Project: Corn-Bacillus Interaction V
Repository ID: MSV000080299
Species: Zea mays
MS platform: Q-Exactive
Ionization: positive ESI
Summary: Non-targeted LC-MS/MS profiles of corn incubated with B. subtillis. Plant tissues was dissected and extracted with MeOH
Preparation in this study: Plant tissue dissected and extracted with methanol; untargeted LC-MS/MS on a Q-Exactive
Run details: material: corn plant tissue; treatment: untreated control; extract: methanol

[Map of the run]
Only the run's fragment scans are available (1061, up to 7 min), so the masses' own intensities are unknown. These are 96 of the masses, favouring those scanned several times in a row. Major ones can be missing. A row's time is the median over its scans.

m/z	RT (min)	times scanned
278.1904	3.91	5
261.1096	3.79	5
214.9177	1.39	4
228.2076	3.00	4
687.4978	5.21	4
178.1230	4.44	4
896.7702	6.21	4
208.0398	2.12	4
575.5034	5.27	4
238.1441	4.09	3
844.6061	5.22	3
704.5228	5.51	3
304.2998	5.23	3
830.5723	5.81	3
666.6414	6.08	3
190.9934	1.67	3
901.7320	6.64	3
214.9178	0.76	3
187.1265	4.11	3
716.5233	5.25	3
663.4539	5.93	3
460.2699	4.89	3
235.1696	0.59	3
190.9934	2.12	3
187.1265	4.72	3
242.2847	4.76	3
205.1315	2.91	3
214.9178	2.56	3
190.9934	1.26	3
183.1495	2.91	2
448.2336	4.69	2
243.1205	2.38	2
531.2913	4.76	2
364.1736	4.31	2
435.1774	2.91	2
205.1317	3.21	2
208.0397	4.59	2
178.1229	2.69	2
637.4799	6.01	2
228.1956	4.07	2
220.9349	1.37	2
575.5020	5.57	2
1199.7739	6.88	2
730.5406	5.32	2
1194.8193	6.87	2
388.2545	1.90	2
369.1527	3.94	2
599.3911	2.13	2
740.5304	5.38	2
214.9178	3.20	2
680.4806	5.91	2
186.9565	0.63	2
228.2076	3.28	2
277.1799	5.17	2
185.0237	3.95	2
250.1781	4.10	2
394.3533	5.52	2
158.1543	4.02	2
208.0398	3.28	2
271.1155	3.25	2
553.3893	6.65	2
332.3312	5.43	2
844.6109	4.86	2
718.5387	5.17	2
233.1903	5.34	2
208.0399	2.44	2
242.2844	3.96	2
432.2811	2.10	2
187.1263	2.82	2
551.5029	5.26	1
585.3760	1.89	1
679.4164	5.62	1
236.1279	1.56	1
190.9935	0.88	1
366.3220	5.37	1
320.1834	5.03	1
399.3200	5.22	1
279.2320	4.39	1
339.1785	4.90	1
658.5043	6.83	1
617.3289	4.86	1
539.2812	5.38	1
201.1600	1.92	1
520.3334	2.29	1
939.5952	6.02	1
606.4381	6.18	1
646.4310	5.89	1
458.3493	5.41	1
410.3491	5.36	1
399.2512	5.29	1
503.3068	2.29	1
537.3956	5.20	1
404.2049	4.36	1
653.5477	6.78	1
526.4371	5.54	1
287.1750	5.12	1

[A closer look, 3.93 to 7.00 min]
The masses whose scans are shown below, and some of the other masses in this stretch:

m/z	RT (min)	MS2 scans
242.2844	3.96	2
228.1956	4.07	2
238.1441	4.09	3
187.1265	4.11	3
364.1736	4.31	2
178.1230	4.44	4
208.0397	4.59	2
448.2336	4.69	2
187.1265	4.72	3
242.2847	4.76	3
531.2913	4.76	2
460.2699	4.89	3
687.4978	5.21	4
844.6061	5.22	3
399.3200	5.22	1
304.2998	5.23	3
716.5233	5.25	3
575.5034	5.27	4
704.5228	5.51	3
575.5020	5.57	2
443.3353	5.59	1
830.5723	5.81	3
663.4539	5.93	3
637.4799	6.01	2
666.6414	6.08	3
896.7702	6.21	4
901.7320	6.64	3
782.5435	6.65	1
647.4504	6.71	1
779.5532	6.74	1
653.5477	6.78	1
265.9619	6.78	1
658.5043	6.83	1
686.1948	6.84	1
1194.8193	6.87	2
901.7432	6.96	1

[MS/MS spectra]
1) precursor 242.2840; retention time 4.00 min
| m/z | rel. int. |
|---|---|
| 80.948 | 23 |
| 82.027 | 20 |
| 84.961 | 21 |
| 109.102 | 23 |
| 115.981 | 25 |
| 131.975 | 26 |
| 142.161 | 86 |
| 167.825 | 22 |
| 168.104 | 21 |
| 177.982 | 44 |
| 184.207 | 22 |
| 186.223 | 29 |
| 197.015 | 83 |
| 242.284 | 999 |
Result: The ion is C16H36N+. This scan alone may not settle the call.

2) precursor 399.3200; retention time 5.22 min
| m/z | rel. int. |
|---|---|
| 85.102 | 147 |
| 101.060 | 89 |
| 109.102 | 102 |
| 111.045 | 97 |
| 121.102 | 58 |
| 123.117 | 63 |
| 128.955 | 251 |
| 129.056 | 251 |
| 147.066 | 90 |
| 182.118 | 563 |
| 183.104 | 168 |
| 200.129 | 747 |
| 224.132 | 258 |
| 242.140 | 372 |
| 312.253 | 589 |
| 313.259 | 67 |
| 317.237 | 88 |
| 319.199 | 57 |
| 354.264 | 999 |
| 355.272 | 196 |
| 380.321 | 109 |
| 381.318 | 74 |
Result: Unassigned.

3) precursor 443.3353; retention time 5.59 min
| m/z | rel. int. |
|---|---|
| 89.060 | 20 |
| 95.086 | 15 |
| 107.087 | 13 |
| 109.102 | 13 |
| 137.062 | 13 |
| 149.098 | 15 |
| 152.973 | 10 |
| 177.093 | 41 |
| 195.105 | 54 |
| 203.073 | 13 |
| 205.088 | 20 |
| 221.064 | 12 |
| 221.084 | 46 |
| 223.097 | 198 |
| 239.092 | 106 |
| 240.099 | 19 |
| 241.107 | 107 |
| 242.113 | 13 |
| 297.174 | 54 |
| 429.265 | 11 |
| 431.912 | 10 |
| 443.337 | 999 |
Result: Best ion formula, uncertain: C23H48NaO6+. Another ion of the same compound would help confirm this.

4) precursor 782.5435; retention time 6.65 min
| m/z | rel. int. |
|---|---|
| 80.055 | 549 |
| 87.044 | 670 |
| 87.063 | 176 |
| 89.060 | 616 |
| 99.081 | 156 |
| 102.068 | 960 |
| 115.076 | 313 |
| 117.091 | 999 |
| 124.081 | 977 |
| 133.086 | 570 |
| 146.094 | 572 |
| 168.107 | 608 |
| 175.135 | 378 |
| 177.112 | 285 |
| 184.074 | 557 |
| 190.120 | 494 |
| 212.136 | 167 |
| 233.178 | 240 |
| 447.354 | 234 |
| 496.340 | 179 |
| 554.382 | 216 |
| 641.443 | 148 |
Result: Unassigned.

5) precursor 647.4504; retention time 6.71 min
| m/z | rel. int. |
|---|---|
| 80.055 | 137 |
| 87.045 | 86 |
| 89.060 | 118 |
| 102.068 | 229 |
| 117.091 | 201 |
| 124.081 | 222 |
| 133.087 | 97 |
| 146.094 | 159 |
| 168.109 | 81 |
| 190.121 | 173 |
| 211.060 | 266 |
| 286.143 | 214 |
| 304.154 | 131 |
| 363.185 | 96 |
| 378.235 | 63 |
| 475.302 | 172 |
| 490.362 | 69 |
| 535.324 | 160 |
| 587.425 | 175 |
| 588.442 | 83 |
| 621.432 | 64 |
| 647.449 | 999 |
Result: The ion is C36H64NaO8+. This scan alone may not settle the call.

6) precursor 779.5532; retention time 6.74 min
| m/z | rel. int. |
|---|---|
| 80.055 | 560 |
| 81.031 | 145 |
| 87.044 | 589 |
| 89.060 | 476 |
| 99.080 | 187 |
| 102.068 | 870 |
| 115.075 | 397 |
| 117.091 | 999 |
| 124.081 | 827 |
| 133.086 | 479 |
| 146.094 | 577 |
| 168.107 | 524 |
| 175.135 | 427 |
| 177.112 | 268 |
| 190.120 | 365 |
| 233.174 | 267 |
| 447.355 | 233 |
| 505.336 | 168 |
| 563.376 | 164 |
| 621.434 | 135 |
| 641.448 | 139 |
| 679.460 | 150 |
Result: Unassigned.

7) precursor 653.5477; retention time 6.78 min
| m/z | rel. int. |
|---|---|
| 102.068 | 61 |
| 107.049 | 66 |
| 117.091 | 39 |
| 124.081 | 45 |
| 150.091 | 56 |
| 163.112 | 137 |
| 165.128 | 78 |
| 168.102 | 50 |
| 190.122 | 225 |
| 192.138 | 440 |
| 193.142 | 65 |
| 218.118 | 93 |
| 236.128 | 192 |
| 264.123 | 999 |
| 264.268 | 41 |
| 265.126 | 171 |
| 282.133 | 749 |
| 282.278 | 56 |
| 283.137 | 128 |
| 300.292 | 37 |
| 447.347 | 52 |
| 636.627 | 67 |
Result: Unknown.

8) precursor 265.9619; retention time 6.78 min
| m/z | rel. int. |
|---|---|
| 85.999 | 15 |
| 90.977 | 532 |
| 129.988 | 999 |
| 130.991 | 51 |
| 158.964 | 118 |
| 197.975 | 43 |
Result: Likely inorganic or metal-containing ion. Estimated probability 0.80.

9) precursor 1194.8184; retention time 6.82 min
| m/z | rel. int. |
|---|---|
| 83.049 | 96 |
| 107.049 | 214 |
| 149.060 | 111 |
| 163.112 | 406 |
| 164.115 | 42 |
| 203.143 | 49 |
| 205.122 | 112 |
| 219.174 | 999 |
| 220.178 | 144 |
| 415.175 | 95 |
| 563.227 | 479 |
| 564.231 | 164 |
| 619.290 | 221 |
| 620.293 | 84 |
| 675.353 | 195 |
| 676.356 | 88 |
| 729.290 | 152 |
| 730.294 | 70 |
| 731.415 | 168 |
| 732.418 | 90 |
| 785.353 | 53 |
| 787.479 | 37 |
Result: Likely Antioxidant 1010, CC(C)(C)c1cc(CCC(=O)OCC(COC(=O)CCc2cc(C(C)(C)C)c(O)c(C(C)(C)C)c2)(COC(=O)CCc2cc(C(C)(C)C)c(O)c(C(C)(C)C)c2)COC(=O)CCc2cc(C(C)(C)C)c(O)c(C(C)(C)C)c2)cc(C(C)(C)C)c1O (C73H108O12, [M+NH4]+). Estimated probability 0.84.
Peak assignments: m/z 83.049 C5H7O+; m/z 107.049 C7H7O+ hydroxybenzyl; m/z 149.060 C9H9O2+; m/z 163.112 C11H15O+; m/z 203.143 C14H19O+; m/z 205.122 C13H17O2+; m/z 219.174 C15H23O+ from *Cc1cc(C(C)(C)C)c(O)c(C(C)(C)C)c1; m/z 415.175 C23H27O7+; m/z 675.353 C40H51O9+; m/z 729.290 C41H45O12+; m/z 731.415 C44H59O9+; m/z 785.353 C45H53O12+
Candidates for C73H108O12 [M+NH4]+, with the chance of each: Antioxidant 1010, CC(C)(C)c1cc(CCC(=O)OCC(COC(=O)CCc2cc(C(C)(C)C)c(O)c(C(C)(C)C)c2)(COC(=O)CCc2cc(C(C)(C)C)c(O)c(C(C)(C)C)c2)COC(=O)CCc2cc(C(C)(C)C)c(O)c(C(C)(C)C)c2)cc(C(C)(C)C)c1O (84%); other (16%)

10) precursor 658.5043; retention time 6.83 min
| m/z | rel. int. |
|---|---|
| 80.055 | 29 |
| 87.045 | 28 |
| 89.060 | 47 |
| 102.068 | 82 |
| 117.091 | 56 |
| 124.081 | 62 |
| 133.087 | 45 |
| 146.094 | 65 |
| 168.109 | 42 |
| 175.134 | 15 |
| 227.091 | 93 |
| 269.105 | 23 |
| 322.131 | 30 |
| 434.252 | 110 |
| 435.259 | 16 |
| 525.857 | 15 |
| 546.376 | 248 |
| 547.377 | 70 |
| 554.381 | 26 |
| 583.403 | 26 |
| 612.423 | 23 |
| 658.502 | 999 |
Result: Not annotated.

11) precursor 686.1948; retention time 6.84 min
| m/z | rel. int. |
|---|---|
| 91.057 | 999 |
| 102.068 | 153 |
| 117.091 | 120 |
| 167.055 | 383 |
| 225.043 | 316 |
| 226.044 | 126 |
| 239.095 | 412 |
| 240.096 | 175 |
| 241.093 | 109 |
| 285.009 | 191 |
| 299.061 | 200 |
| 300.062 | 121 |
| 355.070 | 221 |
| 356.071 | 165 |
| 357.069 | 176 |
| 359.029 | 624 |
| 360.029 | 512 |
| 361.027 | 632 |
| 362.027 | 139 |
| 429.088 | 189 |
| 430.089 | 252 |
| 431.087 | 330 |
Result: Likely siloxane background ion. Estimated probability 0.95.

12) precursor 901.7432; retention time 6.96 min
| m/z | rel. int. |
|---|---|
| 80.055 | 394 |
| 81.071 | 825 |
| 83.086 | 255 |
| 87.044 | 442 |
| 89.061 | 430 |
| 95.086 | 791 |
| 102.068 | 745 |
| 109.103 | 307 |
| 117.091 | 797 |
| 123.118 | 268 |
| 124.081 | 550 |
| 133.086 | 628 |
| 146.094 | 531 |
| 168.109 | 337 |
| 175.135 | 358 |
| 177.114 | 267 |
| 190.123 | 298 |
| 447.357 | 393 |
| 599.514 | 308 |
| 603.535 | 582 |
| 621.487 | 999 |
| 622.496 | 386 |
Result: Not annotated.

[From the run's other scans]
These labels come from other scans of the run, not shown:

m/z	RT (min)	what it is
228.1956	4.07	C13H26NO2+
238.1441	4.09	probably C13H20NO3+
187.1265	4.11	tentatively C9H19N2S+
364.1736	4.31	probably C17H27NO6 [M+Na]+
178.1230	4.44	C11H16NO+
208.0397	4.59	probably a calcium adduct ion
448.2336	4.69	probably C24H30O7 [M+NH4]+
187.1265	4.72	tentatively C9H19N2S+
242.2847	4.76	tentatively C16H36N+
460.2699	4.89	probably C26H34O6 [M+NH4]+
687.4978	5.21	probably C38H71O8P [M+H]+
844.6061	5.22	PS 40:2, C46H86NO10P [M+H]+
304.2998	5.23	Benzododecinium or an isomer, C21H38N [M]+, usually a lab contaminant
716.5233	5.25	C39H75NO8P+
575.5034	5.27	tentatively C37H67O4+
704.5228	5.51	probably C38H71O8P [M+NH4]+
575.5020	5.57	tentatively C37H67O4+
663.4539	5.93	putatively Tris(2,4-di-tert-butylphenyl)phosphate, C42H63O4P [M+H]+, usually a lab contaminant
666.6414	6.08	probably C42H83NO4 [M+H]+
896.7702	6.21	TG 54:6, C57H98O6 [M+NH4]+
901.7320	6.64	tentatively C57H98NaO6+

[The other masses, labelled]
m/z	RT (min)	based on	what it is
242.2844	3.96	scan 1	probably C16H36N+
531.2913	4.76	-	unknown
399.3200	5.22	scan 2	unknown
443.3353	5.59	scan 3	tentatively C23H48NaO6+
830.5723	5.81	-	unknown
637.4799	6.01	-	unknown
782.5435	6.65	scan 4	unknown
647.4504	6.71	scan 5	probably C36H64NaO8+
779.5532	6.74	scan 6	unknown
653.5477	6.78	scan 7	unknown
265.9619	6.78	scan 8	probably an inorganic or metal-containing ion
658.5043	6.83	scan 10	unknown
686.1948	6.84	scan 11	probably a siloxane background ion
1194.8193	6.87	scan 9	likely Antioxidant 1010, C73H108O12 [M+NH4]+, usually a lab contaminant
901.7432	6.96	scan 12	unknown